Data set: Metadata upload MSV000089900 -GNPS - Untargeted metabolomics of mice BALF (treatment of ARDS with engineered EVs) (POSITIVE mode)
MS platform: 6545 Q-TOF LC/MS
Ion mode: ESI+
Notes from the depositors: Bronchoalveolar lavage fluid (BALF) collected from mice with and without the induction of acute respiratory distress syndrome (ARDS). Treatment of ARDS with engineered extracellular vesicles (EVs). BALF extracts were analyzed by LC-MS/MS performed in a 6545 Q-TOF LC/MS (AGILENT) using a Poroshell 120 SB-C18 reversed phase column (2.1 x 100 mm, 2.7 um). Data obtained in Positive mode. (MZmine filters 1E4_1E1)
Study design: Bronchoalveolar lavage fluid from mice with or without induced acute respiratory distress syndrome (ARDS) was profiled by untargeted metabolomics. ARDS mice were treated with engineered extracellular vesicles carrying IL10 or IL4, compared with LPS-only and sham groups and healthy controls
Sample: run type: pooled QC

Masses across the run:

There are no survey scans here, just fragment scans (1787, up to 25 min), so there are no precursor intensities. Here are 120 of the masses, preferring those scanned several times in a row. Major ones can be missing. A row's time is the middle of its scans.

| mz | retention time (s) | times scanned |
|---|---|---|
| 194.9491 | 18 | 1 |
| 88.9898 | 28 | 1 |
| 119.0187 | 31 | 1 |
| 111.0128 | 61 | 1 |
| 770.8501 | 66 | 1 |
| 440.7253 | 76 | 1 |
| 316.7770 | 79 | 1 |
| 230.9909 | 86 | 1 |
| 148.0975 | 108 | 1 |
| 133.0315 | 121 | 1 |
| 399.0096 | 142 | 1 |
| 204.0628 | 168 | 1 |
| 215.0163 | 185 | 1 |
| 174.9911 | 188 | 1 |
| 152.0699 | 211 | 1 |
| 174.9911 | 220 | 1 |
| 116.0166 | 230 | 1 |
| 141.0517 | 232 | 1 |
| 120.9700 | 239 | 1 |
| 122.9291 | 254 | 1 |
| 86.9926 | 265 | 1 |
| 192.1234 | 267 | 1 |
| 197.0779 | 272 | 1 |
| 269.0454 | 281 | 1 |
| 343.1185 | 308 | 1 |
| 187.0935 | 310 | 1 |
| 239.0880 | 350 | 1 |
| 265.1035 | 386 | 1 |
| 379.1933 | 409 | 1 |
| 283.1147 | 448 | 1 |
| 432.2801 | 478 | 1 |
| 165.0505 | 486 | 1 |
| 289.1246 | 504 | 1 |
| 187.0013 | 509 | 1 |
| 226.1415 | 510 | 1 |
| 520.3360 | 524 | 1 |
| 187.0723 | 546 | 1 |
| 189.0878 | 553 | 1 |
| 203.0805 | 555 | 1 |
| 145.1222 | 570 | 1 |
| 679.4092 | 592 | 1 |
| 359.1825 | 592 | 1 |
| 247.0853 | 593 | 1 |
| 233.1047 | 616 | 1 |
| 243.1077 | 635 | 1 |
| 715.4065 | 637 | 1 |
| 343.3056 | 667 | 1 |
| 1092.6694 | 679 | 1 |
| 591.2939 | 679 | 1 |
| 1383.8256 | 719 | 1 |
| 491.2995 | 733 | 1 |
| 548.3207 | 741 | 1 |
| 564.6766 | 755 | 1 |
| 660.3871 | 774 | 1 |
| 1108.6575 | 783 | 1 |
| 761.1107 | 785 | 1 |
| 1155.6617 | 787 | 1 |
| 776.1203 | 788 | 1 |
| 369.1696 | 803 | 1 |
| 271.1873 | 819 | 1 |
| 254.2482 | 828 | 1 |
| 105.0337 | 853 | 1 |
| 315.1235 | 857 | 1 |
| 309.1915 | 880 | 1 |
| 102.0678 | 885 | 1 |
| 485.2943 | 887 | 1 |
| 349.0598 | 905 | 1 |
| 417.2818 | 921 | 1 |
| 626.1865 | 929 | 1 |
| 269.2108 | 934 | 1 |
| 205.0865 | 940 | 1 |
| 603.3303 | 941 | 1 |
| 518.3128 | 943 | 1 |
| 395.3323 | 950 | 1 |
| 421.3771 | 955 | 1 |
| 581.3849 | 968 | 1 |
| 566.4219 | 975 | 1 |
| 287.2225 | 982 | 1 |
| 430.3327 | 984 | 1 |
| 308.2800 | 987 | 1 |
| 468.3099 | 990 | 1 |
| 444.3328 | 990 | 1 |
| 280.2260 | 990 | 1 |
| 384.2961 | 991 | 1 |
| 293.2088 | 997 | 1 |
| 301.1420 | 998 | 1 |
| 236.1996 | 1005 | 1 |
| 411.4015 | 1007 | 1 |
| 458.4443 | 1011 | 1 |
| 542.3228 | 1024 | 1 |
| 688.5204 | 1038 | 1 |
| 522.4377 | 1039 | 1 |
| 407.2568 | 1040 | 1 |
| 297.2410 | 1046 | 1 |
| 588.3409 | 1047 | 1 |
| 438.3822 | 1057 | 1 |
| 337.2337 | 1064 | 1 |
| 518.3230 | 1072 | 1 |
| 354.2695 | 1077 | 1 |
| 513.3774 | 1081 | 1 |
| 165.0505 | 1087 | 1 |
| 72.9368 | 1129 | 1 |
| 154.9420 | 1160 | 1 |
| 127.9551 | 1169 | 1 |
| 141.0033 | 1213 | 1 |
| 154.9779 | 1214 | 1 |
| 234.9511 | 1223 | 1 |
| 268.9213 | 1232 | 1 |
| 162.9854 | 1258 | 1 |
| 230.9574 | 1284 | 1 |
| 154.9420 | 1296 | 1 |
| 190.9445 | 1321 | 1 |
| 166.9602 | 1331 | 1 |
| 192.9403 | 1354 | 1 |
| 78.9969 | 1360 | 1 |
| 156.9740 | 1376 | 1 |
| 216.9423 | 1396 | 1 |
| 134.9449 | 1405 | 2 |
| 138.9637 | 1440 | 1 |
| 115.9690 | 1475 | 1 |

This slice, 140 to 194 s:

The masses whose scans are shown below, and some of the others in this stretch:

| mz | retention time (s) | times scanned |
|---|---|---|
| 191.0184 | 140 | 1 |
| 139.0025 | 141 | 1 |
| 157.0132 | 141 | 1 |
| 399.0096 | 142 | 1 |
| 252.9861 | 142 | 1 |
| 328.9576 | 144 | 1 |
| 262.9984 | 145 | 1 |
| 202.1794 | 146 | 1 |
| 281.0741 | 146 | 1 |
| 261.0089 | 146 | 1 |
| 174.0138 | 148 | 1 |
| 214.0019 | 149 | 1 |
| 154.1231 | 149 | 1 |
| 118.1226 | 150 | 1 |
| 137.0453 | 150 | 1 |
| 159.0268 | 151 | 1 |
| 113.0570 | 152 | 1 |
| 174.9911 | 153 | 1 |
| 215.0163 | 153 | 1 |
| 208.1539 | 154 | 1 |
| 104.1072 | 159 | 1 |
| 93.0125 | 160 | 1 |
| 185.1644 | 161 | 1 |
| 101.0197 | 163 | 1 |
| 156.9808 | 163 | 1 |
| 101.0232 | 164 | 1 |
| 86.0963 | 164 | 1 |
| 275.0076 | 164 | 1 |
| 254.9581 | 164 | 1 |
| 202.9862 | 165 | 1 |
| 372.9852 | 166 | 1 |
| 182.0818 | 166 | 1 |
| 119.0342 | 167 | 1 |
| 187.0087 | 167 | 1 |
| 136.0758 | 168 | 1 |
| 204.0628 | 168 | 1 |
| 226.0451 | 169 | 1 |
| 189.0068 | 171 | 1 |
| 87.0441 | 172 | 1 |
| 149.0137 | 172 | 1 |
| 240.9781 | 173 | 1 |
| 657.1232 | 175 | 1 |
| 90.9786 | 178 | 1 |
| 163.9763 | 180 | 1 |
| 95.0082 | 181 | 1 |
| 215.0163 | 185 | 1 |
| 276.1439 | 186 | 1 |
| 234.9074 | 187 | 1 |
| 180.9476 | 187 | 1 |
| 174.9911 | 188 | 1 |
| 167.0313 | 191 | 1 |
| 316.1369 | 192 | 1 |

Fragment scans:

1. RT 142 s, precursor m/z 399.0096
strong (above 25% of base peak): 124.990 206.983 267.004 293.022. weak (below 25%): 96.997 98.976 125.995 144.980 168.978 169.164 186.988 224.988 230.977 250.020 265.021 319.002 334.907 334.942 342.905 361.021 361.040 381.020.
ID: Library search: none. Candidate ion formulas, none certain: C11H16N2O8PS2+, score 0.10.

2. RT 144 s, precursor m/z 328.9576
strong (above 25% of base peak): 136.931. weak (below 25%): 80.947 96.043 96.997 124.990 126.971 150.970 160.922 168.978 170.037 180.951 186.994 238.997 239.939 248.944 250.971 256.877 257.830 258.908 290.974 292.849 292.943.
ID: Likely inorganic or metal-containing ion. A better scan would help confirm this. (p = 0.77)

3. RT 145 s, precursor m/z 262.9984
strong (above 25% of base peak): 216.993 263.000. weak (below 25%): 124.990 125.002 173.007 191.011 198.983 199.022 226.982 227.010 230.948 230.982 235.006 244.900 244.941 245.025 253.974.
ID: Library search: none. Formula: undetermined. Neutral losses: CH2O2 to 216.993, CH2O2 + H2O to 198.983.

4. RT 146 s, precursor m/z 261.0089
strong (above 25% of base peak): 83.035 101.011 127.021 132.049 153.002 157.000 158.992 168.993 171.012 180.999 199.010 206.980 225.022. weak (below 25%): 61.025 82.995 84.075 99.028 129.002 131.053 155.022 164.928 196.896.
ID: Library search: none. Formula: undetermined.

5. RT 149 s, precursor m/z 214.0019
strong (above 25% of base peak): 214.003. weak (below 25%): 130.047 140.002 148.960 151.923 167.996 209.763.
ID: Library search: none. Formula: undetermined. Neutral losses: CH2O2 to 167.996, C2H2O3 to 140.002.

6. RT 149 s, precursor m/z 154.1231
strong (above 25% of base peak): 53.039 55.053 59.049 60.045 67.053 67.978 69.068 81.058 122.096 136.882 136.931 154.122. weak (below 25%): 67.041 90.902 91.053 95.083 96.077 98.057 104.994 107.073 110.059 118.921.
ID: Ion C9H16NO+, likely [M+H]+ of C9H15NO; structure open. (p = 0.73).
Peak formulas, by exact mass:
154.122: C9H16NO+ (precursor)
122.096: C8H12N+ loss of CH4O
110.059: C6H8NO+ loss of C3H8
91.053: C7H7+
67.053: C5H7+ loss of C4H9NO
60.045: C2H6NO+ loss of C7H10
59.049: C3H7O+ loss of C6H9N
55.053: C4H7+ loss of C5H9NO
53.039: C4H5+
Structure candidates for C9H15NO [M+H]+, most likely first:
14% supinidine methyl ether, COCC1=CCN2CCCC12
4% CC1(C)CC2CCCC2=[N+]1[O-]
4% COCC1CCN2CC=CC12 (in silico)
3% Euphococcinine, CC12CCCC(CC(=O)C1)N2
75% other

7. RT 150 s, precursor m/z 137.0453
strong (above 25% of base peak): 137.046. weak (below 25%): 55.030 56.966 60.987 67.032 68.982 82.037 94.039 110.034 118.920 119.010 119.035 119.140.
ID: Ion C5H5N4O+, likely [M+H]+ of C5H4N4O; structure open. (p = 0.98). Class: Imidazopyrimidines.
Peak formulas, by exact mass:
137.046: C5H5N4O+ (precursor)
119.035: C5H3N4+ loss of H2O
110.034: C4H4N3O+ loss of HCN
94.039: C4H4N3+ loss of HNCO
55.030: C2H3N2+ loss of C3H2N2O
Structure candidates for C5H4N4O [M+H]+, most likely first:
24% Hypoxanthine, Oc1ncnc2nc[nH]c12
16% Allopurinol, Oc1ncnc2n[nH]cc12
8% 3H-[1,2,4]triazolo[1,5-c]pyrimidin-7-one, O=c1cc2nc[nH]n2cn1
7% 8H-purin-2-ol, Oc1ncc2c(n1)=NCN=2
45% other

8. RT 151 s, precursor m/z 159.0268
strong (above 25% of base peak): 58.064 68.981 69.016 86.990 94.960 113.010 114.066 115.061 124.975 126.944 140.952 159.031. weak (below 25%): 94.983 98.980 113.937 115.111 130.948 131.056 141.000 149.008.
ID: Elutes with scan 7, and together they fit one molecule, C5H4N4O, as [M+H]+ there and [M+Na]+ here. The ion is then C5H4N4NaO+.

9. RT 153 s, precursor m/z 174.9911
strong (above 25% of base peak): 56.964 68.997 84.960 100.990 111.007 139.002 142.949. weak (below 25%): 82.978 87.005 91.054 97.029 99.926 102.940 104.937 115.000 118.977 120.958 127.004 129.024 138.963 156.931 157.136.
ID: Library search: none. Formula: undetermined. Neutral losses: 3 H2O to 120.958, C2H2O3 to 100.990.

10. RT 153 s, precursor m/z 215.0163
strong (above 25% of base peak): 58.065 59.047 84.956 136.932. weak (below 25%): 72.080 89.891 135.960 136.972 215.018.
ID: Likely inorganic or metal-containing ion. A better scan would help confirm this. (p = 0.77)

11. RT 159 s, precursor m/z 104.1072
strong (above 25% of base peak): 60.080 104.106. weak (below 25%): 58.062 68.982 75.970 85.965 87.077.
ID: Composition C5H14NO+; not identified further. A better scan would help confirm this. (p = 0.95).
Peak formulas, by exact mass:
104.106: C5H14NO+ (precursor)
60.080: C3H10N+ loss of C2H4O

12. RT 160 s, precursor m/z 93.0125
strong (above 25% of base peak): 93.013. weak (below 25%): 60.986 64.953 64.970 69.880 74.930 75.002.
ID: Likely inorganic or metal-containing ion. (p = 0.80)

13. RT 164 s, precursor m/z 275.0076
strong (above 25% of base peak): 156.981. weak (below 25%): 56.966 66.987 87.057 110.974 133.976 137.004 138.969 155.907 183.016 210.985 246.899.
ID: Likely inorganic or metal-containing ion. (p = 0.80)

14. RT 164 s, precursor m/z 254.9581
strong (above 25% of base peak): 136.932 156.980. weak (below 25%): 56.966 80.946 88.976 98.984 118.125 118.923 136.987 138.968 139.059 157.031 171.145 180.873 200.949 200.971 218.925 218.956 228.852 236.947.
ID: Likely inorganic or metal-containing ion. (p = 0.80)

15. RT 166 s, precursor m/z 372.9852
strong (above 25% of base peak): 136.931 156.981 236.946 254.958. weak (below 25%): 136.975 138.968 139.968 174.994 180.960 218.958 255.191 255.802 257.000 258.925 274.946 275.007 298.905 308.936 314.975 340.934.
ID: Likely inorganic or metal-containing ion. (p = 0.80)

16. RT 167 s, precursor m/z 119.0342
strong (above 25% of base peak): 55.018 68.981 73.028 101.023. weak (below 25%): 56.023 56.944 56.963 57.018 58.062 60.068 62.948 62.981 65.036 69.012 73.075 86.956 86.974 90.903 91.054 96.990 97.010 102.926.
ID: Composition C4H7O4+; not identified further. A better scan would help confirm this. (p = 0.98).
Peak formulas, by exact mass:
101.023: C4H5O3+ loss of H2O
73.028: C3H5O2+ loss of CH2O2
55.018: C3H3O+ loss of CH2O2 + H2O

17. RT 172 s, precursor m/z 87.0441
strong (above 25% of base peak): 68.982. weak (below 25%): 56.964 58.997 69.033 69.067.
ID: Ion C4H7O2+, likely [M+H]+ of C4H6O2; structure open. Much of the strong signal is not assigned to this ion.

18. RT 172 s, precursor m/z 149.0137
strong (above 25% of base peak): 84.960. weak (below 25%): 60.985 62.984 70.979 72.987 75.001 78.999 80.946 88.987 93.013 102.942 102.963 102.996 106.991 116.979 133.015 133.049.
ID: Likely inorganic or metal-containing ion. (p = 0.80)

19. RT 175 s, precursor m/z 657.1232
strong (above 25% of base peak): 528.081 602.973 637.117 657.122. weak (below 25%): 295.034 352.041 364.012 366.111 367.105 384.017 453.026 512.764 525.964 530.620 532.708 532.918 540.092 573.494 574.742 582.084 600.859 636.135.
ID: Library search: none. Formula: undetermined. Neutral losses: HF to 637.117, C5H7NO3 to 528.081.

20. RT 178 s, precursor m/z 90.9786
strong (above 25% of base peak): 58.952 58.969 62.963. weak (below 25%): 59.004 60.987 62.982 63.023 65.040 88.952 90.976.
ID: Likely salt cluster ion. (p = 0.80)

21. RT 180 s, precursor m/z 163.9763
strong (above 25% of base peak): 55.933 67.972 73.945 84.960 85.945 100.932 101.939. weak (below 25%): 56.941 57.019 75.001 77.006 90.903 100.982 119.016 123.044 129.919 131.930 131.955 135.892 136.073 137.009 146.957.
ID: Likely inorganic or metal-containing ion. A better scan would help confirm this. (p = 0.78)

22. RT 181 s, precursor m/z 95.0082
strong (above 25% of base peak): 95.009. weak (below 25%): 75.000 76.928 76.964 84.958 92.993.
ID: Likely inorganic or metal-containing ion. (p = 0.80)

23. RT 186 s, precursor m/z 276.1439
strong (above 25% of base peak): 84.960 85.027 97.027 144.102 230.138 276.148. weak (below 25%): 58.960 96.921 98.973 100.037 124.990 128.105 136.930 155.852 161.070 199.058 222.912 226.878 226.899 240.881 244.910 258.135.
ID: Tentative composition C12H22NO6+. Much of the strong signal is not assigned to this ion.

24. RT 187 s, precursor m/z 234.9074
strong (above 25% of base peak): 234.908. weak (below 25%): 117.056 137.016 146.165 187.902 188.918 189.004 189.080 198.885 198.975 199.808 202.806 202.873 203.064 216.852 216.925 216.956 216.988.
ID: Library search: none. Formula: undetermined. Neutral losses: 2 H2O to 198.885.

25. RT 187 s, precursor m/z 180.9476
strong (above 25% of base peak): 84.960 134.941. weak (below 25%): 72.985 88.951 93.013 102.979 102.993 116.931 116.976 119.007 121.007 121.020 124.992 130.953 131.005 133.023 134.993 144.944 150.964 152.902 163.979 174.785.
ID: Likely inorganic or metal-containing ion. (p = 0.80)

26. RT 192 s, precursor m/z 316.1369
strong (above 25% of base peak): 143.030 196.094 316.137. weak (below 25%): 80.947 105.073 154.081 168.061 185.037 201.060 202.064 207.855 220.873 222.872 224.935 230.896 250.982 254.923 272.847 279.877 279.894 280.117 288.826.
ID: Tentative composition C12H23NNaO7+. This ion alone may not settle the call.

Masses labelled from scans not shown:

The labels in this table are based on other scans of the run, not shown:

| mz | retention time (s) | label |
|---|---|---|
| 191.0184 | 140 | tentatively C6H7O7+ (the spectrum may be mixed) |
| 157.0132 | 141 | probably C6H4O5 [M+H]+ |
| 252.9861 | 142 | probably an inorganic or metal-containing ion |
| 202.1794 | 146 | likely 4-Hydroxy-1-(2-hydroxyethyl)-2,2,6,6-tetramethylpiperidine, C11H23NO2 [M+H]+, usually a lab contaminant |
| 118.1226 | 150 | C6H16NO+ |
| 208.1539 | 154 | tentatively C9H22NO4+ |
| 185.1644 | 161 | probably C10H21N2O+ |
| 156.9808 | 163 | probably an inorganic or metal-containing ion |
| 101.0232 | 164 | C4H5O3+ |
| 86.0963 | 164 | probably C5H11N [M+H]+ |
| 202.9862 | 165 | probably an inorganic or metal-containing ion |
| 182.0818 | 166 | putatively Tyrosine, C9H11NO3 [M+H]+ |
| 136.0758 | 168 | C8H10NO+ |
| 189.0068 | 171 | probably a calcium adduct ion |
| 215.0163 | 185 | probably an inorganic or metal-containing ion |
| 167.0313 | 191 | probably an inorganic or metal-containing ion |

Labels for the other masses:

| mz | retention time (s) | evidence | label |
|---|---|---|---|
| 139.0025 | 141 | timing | probably [M+H-H2O]+ of the molecule that gives 157.0132 (C6H4O5) |
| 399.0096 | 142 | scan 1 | unlabelled |
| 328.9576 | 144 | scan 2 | probably an inorganic or metal-containing ion |
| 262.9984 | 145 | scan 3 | unlabelled |
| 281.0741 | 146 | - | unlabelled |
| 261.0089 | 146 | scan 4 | unlabelled |
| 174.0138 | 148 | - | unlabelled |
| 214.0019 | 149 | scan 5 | unlabelled |
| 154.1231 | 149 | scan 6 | probably C9H15NO [M+H]+ |
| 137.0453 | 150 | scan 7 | probably C5H4N4O [M+H]+ |
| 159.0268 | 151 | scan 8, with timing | probably [M+Na]+ of the molecule that gives 137.0453 (C5H4N4O) |
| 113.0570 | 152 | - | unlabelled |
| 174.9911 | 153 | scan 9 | unlabelled |
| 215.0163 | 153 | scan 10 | probably an inorganic or metal-containing ion |
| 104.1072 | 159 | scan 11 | probably C5H14NO+ |
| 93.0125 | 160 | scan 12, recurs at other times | probably an inorganic or metal-containing ion (perhaps background, or a peak's tail) |
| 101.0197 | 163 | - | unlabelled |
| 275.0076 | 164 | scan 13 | probably an inorganic or metal-containing ion |
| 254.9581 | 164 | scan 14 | probably an inorganic or metal-containing ion |
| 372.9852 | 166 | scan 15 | probably an inorganic or metal-containing ion |
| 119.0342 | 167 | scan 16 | probably C4H7O4+ |
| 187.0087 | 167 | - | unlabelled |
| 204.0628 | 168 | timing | probably [M+Na]+ of the molecule that gives 182.0818 (putatively Tyrosine) |
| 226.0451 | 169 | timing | probably [M+2Na-H]+ of the molecule that gives 182.0818 (putatively Tyrosine) |
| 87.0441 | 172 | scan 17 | probably C4H6O2 [M+H]+ (the spectrum may be mixed) |
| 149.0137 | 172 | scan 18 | probably an inorganic or metal-containing ion |
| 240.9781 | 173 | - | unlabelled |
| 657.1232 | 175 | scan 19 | unlabelled |
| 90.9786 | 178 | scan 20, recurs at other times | probably a salt cluster ion (perhaps background, or a peak's tail) |
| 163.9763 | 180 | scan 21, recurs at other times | probably an inorganic or metal-containing ion (perhaps background, or a peak's tail) |
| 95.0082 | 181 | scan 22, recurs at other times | probably an inorganic or metal-containing ion (perhaps background, or a peak's tail) |
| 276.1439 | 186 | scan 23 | tentatively C12H22NO6+ (the spectrum may be mixed) |
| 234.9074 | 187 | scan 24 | unlabelled |
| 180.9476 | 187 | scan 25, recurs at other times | probably an inorganic or metal-containing ion (perhaps background, or a peak's tail) |
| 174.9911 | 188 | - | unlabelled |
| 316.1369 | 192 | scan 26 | tentatively C12H23NNaO7+ |

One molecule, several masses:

- At 141 s, 2 masses probably come from one molecule, C6H4O5: 157.0132 [M+H]+ and 139.0025 [M+H-H2O]+.
- At 150 s, 2 masses probably come from one molecule, C5H4N4O: 137.0453 [M+H]+ and 159.0268 [M+Na]+.
- At 166 s, 3 masses probably come from one molecule, putatively Tyrosine (C9H11NO3): 182.0818 [M+H]+, 204.0628 [M+Na]+ and 226.0451 [M+2Na-H]+.